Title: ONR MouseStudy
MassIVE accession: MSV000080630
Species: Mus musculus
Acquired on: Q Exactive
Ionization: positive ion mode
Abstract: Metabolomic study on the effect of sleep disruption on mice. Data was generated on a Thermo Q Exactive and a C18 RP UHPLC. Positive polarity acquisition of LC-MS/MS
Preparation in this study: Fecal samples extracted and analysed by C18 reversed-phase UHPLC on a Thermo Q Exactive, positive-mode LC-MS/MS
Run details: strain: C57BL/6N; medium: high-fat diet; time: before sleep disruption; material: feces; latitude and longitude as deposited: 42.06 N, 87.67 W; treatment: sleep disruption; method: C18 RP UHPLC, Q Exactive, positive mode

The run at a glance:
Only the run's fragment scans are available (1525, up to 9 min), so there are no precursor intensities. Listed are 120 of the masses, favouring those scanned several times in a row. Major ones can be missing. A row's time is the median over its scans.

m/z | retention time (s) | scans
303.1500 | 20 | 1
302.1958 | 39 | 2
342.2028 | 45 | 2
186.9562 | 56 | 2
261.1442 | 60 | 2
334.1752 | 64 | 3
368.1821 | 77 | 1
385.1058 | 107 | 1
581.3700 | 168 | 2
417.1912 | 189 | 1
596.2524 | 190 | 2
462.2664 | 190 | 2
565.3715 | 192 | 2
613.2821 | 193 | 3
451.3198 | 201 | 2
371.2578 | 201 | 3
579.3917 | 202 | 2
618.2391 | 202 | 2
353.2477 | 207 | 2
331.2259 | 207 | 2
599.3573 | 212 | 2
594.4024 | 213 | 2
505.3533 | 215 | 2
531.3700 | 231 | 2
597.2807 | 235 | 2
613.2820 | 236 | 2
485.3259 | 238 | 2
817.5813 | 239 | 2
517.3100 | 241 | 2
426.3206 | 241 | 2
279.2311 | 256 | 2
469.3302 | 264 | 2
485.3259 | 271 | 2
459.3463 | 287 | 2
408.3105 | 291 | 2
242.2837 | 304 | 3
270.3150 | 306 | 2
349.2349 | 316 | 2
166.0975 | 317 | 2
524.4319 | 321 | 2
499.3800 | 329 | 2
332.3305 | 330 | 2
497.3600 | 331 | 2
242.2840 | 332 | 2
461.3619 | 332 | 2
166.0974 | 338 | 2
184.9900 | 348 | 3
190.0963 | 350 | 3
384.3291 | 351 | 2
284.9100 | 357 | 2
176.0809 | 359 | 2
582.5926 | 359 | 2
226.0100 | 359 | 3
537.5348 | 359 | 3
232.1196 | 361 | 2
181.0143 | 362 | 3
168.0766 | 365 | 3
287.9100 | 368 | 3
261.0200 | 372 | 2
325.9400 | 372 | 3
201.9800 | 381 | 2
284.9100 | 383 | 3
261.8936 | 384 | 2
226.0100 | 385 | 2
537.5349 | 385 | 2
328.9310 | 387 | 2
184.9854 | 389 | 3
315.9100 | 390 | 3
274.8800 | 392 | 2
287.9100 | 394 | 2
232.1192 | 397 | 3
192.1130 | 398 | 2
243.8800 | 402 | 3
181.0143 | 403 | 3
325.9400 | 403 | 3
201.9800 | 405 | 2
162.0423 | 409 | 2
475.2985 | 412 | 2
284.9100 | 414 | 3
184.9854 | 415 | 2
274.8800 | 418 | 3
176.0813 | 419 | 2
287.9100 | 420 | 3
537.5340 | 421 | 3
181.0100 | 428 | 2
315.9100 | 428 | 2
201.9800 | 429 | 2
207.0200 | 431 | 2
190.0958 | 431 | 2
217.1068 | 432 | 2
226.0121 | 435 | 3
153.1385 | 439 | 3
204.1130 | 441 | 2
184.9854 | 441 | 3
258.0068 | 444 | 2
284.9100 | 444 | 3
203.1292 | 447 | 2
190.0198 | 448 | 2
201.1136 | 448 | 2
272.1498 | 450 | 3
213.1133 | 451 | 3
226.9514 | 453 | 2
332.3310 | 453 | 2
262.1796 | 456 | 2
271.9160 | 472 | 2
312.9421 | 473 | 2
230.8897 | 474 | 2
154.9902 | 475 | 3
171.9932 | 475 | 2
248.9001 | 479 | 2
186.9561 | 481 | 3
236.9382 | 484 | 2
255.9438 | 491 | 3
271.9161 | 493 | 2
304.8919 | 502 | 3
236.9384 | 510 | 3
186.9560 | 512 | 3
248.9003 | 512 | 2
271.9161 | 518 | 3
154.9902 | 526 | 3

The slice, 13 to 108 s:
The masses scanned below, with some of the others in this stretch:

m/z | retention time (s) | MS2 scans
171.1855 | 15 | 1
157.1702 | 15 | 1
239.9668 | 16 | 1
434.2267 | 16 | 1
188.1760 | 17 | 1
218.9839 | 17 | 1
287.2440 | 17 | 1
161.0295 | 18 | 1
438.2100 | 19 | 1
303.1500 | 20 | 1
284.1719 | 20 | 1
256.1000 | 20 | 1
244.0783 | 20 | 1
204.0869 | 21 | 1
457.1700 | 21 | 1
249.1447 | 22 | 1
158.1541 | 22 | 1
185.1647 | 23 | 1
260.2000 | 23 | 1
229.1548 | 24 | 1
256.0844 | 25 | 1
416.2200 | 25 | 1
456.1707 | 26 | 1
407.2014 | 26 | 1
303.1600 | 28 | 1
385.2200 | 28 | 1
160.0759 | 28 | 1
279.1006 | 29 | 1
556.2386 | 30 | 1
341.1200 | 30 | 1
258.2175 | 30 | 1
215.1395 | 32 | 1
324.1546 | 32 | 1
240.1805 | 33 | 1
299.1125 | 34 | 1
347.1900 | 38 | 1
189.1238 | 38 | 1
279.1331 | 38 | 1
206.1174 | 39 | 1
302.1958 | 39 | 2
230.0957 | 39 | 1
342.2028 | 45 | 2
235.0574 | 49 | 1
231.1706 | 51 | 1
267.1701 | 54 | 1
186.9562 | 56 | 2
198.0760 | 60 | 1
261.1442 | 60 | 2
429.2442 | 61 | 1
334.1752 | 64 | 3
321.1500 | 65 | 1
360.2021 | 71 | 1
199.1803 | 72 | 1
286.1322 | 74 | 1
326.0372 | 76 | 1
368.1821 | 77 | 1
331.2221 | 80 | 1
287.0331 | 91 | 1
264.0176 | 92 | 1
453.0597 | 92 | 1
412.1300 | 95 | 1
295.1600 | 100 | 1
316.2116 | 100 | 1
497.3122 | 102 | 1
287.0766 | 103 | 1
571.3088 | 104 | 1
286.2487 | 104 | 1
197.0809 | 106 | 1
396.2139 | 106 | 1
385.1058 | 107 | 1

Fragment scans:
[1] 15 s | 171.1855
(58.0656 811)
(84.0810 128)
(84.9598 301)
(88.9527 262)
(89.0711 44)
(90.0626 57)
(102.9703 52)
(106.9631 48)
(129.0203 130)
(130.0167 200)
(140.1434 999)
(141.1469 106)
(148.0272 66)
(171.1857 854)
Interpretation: C10H23N2+; most likely C10H22N2 as [M+H]+. No structure assigned. (p = 0.89).
Peaks: 171.1857 = C10H23N2+ precursor | 140.1434 = C9H18N+ | 84.0810 = C5H10N+ | 58.0656 = C3H8N+

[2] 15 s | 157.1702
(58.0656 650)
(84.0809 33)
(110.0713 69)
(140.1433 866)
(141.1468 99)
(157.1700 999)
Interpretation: Tentatively 4-Amino-2,2,6,6-tetramethylpyridine, CC1(C)CC(N)CC(C)(C)N1 (C9H20N2, [M+H]+). (p = 0.53).
Peaks: 157.1700 = C9H21N2+ precursor | 140.1433 = C9H18N+ | 58.0656 = C3H8N+
Structure candidates for C9H20N2 [M+H]+, most likely first: 53% 4-Amino-2,2,6,6-tetramethylpyridine, CC1(C)CC(N)CC(C)(C)N1 | 47% none of these

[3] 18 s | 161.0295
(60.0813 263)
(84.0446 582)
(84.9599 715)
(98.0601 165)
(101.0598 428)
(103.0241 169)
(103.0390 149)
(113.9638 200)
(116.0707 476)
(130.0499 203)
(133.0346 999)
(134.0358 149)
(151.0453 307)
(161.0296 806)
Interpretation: Losses from the precursor: CO to 133.0346. No confident formula. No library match.

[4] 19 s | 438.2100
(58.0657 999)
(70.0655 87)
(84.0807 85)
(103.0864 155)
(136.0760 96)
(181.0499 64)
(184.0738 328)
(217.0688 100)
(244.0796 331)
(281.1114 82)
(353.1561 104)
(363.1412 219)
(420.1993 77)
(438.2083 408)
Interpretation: Low-mass fragments fit 103.0864 C4H11N2O+, 84.0807 C5H10N+, 70.0655 C4H8N+, 58.0657 C3H8N+. No confident formula. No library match.

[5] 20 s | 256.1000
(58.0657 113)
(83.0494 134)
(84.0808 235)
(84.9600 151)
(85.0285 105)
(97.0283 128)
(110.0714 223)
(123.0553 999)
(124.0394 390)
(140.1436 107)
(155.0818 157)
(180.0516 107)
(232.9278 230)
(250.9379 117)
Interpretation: Low-mass fragments fit 85.0285 C4H5O2+, 84.0808 C5H10N+, 58.0657 C3H8N+. No confident formula. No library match.

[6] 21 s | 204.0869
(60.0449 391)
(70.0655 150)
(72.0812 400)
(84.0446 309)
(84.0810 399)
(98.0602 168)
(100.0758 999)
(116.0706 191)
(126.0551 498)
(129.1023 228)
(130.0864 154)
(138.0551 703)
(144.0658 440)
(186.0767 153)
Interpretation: Ion formula C8H14NO5+; adduct and structure open. Possibly formed in the source. (p = 1.00).
Peaks: 186.0767 = C8H12NO4+ | 144.0658 = C6H10NO3+ | 138.0551 = C7H8NO2+ | 130.0864 = C6H12NO2+ | 126.0551 = C6H8NO2+ | 116.0706 = C5H10NO2+ | 100.0758 = C5H10NO+ | 98.0602 = C5H8NO+ | 84.0810 = C5H10N+ | 84.0446 = C4H6NO+ | 72.0812 = C4H10N+ | 70.0655 = C4H8N+ | 60.0449 = C2H6NO+

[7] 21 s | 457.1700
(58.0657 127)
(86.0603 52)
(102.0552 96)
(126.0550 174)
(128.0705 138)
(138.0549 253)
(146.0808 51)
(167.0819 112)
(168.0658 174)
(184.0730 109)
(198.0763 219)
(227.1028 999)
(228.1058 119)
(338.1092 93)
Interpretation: Low-mass fragments fit 146.0808 C6H12NO3+, 102.0552 C4H8NO2+, 86.0603 C4H8NO+, 58.0657 C3H8N+. No confident formula. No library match.

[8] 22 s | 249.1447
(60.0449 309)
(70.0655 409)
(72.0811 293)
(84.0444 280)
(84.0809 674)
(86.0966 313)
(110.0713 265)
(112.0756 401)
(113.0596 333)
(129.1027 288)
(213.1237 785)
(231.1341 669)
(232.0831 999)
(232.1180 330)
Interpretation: C10H21N2O5+; most likely C10H20N2O5 as [M+H]+. No structure assigned. (p = 0.77).
Peaks: 232.1180 = C10H18NO5+ | 231.1341 = C10H19N2O4+ | 213.1237 = C10H17N2O3+ | 129.1027 = C6H13N2O+ | 113.0596 = C6H9O2+ | 112.0756 = C6H10NO+ | 86.0966 = C5H12N+ | 84.0809 = C5H10N+ | 84.0444 = C4H6NO+ | 72.0811 = C4H10N+ | 70.0655 = C4H8N+ | 60.0449 = C2H6NO+

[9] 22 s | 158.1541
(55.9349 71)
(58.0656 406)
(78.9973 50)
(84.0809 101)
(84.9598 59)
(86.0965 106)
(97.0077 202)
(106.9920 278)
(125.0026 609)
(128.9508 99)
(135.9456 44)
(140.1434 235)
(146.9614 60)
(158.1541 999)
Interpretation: Tentative composition C9H20NO+.

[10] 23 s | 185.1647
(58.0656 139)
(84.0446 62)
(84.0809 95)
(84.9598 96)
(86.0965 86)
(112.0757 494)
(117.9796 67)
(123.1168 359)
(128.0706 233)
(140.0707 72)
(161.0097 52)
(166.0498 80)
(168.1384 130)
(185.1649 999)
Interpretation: Tentative composition C10H21N2O+. (p = 0.78).
Peaks: 185.1649 = C10H21N2O+ precursor | 168.1384 = C10H18NO+ | 123.1168 = C9H15+ | 112.0757 = C6H10NO+ | 86.0965 = C5H12N+ | 84.0809 = C5H10N+ | 84.0446 = C4H6NO+ | 58.0656 = C3H8N+

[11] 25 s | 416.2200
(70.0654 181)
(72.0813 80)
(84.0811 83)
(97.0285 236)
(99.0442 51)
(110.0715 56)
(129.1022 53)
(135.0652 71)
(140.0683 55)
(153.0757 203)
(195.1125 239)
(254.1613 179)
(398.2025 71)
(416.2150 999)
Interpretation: Low-mass fragments fit 84.0811 C5H10N+, 72.0813 C4H10N+, 70.0654 C4H8N+. No confident formula. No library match.

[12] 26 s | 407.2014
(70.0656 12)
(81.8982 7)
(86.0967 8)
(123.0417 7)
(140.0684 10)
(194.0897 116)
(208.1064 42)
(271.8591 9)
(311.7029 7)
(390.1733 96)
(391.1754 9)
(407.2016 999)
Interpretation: C16H28N6NaO5+; most likely C16H28N6O5 as [M+Na]+. No structure assigned. (p = 0.92).
Peaks: 407.2016 = C16H28N6NaO5+ precursor | 390.1733 = C16H25N5NaO5+ | 208.1064 = C8H15N3NaO2+ | 140.0684 = C5H11NNaO2+ | 86.0967 = C5H12N+ | 70.0656 = C4H8N+

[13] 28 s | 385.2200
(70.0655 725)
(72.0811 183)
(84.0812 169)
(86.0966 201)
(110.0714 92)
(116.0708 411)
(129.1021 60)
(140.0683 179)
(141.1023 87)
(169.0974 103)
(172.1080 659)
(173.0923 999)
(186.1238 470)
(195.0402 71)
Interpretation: Comes out with scan 12, and the two masses fit one molecule, C16H28N6O5, as [M+Na]+ there and [M+H]+ here. That would make the ion C16H29N6O5+.
Peaks: 186.1238 = C8H16N3O2+ | 173.0923 = C7H13N2O3+ | 172.1080 = C7H14N3O2+ | 169.0974 = C8H13N2O2+ | 141.1023 = C7H13N2O+ | 140.0683 = C5H8N4O+• | 129.1021 = C6H13N2O+ | 116.0708 = C5H10NO2+ | 110.0714 = C5H8N3+ | 86.0966 = C5H12N+ | 84.0812 = C5H10N+ | 72.0811 = C4H10N+ | 70.0655 = C4H8N+

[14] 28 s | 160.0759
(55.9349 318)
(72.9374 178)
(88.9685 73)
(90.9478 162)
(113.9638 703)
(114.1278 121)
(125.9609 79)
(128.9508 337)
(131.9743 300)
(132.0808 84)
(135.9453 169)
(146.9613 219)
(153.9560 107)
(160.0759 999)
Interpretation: Tentative composition C10H10NO+. Some main peaks are unassigned, so the spectrum may be mixed.

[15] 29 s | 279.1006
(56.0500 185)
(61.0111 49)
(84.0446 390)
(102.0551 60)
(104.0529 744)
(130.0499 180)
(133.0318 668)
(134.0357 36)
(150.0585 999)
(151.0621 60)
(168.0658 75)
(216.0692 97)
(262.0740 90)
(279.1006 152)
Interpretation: gamma-Glutamylmethionine, C10H18N2O5S, [M+H]+, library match (level 2). SMILES CSCCC(NC(=O)CCC(N)C(=O)O)C(=O)O.
Peaks: 279.1006 = C10H19N2O5S+ precursor | 262.0740 = C10H16NO5S+ | 216.0692 = C9H14NO3S+ | 168.0658 = C8H10NO3+ | 150.0585 = C5H12NO2S+ from *NC(CCSC)C(=O)O | 133.0318 = C5H9O2S+ from *C(CCSC)C(=O)O | 130.0499 = C5H8NO3+ from *C(=O)CCC(N)C(=O)O | 104.0529 = C4H10NS+ | 102.0551 = C4H8NO2+ from *CCC(N)C(=O)O | 84.0446 = C4H6NO+ | 61.0111 = C2H5S+ | 56.0500 = C3H6N+

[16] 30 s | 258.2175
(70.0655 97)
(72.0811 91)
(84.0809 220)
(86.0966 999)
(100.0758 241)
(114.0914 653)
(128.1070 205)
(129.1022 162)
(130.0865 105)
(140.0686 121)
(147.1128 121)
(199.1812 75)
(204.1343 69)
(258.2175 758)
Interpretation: C13H28N3O2+; most likely C13H27N3O2 as [M+H]+. No structure assigned. (p = 0.97).
Peaks: 258.2175 = C13H28N3O2+ precursor | 199.1812 = C11H23N2O+ | 147.1128 = C6H15N2O2+ | 130.0865 = C6H12NO2+ | 129.1022 = C6H13N2O+ | 128.1070 = C7H14NO+ | 114.0914 = C6H12NO+ | 100.0758 = C5H10NO+ | 86.0966 = C5H12N+ | 84.0809 = C5H10N+ | 72.0811 = C4H10N+ | 70.0655 = C4H8N+
Structure candidates for C13H27N3O2 [M+H]+, most likely first: 7% CCCC(=O)NCCCCNCCCNC(C)=O (in silico) | 6% CC(=O)NCCCCCNCCCCNC(C)=O (in silico) | 3% CC(=O)NCCCCCNC(=O)CCCCCN (in silico) | 84% none of these

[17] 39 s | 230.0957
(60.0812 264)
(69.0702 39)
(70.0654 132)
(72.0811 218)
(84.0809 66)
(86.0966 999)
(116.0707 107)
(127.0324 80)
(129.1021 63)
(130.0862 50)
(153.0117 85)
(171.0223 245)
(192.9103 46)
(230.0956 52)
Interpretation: Ion formula C9H16N3O2S+; adduct and structure open. (p = 0.98).
Peaks: 230.0956 = C9H16N3O2S+ precursor | 171.0223 = C6H7N2O2S+ | 153.0117 = C6H5N2OS+ | 130.0862 = C6H12NO2+ | 129.1021 = C6H13N2O+ | 127.0324 = C5H7N2S+ | 116.0707 = C5H10NO2+ | 86.0966 = C5H12N+ | 84.0809 = C5H10N+ | 72.0811 = C4H10N+ | 70.0654 = C4H8N+ | 60.0812 = C3H10N+
Structure candidates for C9H16N3O2S [M+H]+, most likely first: 18% Ergothioneine, C[N+](C)(C)C(Cc1c[nH]c(=S)[nH]1)C(=O)O | 82% none of these

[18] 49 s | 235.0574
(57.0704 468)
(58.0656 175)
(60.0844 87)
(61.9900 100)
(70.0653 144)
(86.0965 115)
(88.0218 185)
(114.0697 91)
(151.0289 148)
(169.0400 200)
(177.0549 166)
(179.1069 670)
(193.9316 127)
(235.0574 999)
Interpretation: Low-mass fragments fit 86.0965 C5H12N+, 70.0653 C4H8N+, 57.0704 C4H9+. No confident formula. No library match.

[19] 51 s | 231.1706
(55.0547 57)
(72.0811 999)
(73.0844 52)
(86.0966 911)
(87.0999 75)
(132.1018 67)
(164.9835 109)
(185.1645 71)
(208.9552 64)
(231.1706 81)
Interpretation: Tentative: ValylIsoleucine (C11H22N2O3, [M+H]+), CCC(C)C(NC(=O)C(N)C(C)C)C(=O)O, or a close isomer.
Peaks: 231.1706 = C11H23N2O3+ precursor | 185.1645 = C10H21N2O+ | 132.1018 = C6H14NO2+ | 86.0966 = C5H12N+ | 72.0811 = C4H10N+ | 55.0547 = C4H7+

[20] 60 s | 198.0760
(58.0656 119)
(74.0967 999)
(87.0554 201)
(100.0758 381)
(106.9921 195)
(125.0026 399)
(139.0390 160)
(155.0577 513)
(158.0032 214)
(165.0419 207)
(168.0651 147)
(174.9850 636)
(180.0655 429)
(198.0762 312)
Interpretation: C9H12NO4+; most likely C9H11NO4 as [M+H]+. No structure assigned.

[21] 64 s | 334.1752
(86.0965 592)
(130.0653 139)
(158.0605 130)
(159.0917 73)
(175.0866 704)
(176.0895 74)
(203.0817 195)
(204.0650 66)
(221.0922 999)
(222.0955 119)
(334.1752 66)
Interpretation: C17H24N3O4+; most likely C17H23N3O4 as [M+H]+. No structure assigned. (p = 0.97).
Peaks: 334.1752 = C17H24N3O4+ precursor | 221.0922 = C11H13N2O3+ | 204.0650 = C11H10NO3+ | 203.0817 = C11H11N2O2+ | 175.0866 = C10H11N2O+ | 159.0917 = C10H11N2+ | 158.0605 = C10H8NO+ | 130.0653 = C9H8N+ | 86.0965 = C5H12N+
Structure candidates for C17H23N3O4 [M+H]+, most likely first: 11% CC(C)CC(N)C(=O)NC(CC1C(=O)Nc2ccccc21)C(=O)O (in silico) | 89% none of these

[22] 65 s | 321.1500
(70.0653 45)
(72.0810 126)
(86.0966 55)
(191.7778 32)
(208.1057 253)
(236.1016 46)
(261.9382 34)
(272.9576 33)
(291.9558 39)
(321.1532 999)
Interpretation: Low-mass fragments fit 86.0966 C5H12N+, 72.0810 C4H10N+, 70.0653 C4H8N+. No confident formula. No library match.

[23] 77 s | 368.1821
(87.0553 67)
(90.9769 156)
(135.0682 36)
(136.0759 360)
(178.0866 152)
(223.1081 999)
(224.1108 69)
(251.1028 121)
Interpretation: C17H26N3O6+; most likely C17H25N3O6 as [M+H]+. No structure assigned. (p = 0.98).
Peaks: 251.1028 = C12H15N2O4+ | 223.1081 = C11H15N2O3+ | 178.0866 = C10H12NO2+ | 136.0759 = C8H10NO+ | 87.0553 = C3H7N2O+
Structure candidates for C17H25N3O6 [M+H]+, most likely first: 46% Ser-Tyr-Val, CC(C)C(NC(=O)C(Cc1ccc(O)cc1)NC(=O)C(N)CO)C(=O)O | 13% Tyr-Ser-Val, CC(C)C(NC(=O)C(CO)NC(=O)C(N)Cc1ccc(O)cc1)C(=O)O | 41% none of these

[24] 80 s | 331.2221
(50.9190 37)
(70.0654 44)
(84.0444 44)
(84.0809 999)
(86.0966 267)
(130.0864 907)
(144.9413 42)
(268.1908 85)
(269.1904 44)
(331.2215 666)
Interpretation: C16H31N2O5+; most likely C16H30N2O5 as [M+H]+. No structure assigned. (p = 0.96).
Peaks: 331.2215 = C16H31N2O5+ precursor | 268.1908 = C15H26NO3+ | 130.0864 = C6H12NO2+ | 86.0966 = C5H12N+ | 84.0809 = C5H10N+ | 84.0444 = C4H6NO+ | 70.0654 = C4H8N+
Structure candidates for C16H30N2O5 [M+H]+, most likely first: 12% NC(CCCCNC(=O)CCCCCCCCC(=O)O)C(=O)O (in silico) | 7% NCCCCC(NC(=O)CCCCCCCCC(=O)O)C(=O)O (in silico) | 81% none of these

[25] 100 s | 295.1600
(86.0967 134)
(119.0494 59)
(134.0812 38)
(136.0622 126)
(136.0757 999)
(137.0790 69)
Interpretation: Low-mass fragments fit 86.0967 C5H12N+. Ranked ion formulas (unconfirmed): C10H23N4O6+ 0.20. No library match.

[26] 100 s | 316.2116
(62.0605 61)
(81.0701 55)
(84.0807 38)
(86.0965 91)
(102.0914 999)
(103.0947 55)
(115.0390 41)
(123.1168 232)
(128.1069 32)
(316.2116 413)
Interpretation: C16H30NO5+; most likely C16H29NO5 as [M+H]+. No structure assigned. (p = 0.91).
Peaks: 316.2116 = C16H30NO5+ precursor | 123.1168 = C9H15+ | 115.0390 = C5H7O3+ | 102.0914 = C5H12NO+ | 86.0965 = C5H12N+ | 81.0701 = C6H9+ | 62.0605 = C2H8NO+
Structure candidates for C16H29NO5 [M+H]+, most likely first: 11% COC(=O)CCC(=O)OCCN1C(C)(C)CC(O)CC1(C)C | 3% CC1(C)CC(OC(=O)CCCC(=O)O)CC(C)(C)N1CCO (in silico) | 3% COC(=O)CCC(=O)OC1CC(C)(C)N(CCO)C(C)(C)C1 (in silico) | 83% none of these

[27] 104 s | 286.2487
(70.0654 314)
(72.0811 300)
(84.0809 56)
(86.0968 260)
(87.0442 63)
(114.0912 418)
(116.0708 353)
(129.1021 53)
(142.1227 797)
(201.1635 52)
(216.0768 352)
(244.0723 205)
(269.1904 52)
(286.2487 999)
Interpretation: Ion formula C15H32N3O2+; adduct and structure open. This scan alone may not settle the call. (p = 0.93).
Peaks: 286.2487 = C15H32N3O2+ precursor | 142.1227 = C8H16NO+ | 129.1021 = C6H13N2O+ | 116.0708 = C5H10NO2+ | 114.0912 = C6H12NO+ | 87.0442 = C4H7O2+ | 86.0968 = C5H12N+ | 84.0809 = C5H10N+ | 72.0811 = C4H10N+ | 70.0654 = C4H8N+

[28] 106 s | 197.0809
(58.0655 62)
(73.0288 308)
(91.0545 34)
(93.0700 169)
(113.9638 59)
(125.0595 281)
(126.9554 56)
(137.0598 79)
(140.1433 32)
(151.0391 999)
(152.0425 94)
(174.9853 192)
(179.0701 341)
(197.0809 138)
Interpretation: C10H13O4+; most likely C10H12O4 as [M+H]+. No structure assigned. (p = 0.95). Likely class: Organooxygen compounds.
Peaks: 197.0809 = C10H13O4+ precursor | 179.0701 = C10H11O3+ | 151.0391 = C8H7O3+ | 137.0598 = C8H9O2+ | 125.0595 = C7H9O2+ | 93.0700 = C7H9+ | 73.0288 = C3H5O2+
Structure candidates for C10H12O4 [M+H]+, most likely first: 12% beta-Hydroxypropiovanillone, COc1cc(C(=O)CCO)ccc1O | 88% none of these

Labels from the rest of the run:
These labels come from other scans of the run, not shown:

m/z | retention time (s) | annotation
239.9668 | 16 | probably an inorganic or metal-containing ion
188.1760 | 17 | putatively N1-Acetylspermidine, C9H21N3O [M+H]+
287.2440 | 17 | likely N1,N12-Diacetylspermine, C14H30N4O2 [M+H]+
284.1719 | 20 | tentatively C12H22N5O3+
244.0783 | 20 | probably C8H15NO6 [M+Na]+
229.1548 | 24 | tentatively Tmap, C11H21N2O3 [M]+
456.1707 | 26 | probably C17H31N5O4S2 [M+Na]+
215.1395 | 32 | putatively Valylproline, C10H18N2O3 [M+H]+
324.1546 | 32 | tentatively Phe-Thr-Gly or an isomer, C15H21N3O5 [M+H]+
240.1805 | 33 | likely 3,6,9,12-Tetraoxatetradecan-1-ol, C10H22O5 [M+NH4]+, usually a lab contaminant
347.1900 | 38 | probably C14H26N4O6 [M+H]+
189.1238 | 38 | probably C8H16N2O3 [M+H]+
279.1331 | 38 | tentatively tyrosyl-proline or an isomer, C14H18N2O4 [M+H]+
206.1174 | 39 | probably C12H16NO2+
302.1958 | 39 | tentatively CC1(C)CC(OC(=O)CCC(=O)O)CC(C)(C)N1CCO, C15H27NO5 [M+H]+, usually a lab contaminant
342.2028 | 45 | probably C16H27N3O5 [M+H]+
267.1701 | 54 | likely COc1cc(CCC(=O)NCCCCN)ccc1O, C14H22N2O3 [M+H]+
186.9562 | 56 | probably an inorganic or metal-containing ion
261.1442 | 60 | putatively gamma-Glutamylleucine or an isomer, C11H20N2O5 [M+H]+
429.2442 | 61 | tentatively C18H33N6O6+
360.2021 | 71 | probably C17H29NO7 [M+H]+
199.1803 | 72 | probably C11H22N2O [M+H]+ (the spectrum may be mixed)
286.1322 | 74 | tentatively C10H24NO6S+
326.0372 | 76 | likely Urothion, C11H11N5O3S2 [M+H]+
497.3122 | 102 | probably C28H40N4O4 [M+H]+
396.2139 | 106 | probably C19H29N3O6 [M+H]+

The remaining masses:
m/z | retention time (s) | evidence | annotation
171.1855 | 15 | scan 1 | probably C10H22N2 [M+H]+
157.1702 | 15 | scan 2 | tentatively 4-Amino-2,2,6,6-tetramethylpyridine, C9H20N2 [M+H]+, usually a lab contaminant
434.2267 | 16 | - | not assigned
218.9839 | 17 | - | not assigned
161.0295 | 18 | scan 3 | not assigned
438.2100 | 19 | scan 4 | not assigned
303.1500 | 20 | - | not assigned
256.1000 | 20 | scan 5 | not assigned
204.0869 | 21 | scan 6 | C8H14NO5+
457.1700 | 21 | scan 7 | not assigned
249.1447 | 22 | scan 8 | probably C10H20N2O5 [M+H]+
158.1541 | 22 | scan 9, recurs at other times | tentatively C9H20NO+ (perhaps background, or a peak's tail)
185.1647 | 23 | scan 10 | tentatively C10H21N2O+
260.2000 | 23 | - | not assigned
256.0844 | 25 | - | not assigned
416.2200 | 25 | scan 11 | not assigned
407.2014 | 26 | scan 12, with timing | probably [M+Na]+ of the molecule that gives 385.2200 (C16H28N6O5)
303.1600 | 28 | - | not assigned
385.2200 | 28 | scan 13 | probably C16H28N6O5 [M+H]+
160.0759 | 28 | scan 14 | tentatively C10H10NO+ (the spectrum may be mixed)
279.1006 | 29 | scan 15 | putatively gamma-Glutamylmethionine, C10H18N2O5S [M+H]+
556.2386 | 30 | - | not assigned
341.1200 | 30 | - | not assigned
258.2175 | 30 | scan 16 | probably C13H27N3O2 [M+H]+
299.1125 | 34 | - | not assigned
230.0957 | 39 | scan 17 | C9H16N3O2S+
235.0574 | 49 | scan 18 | not assigned
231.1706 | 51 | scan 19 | tentatively ValylIsoleucine or an isomer, C11H22N2O3 [M+H]+
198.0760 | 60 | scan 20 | probably C9H11NO4 [M+H]+
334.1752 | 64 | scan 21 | probably C17H23N3O4 [M+H]+
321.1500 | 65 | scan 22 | not assigned
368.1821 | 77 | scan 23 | probably C17H25N3O6 [M+H]+
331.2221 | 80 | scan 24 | probably C16H30N2O5 [M+H]+
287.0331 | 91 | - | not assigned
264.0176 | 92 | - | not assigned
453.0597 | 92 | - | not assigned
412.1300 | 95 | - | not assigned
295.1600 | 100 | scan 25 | not assigned
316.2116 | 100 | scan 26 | probably C16H29NO5 [M+H]+
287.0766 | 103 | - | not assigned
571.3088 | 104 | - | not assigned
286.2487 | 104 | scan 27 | probably C15H32N3O2+
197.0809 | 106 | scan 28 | probably C10H12O4 [M+H]+
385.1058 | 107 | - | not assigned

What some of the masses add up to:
- At 28 s, 2 masses probably come from one molecule, C16H28N6O5: 385.2200 [M+H]+ and 407.2014 [M+Na]+.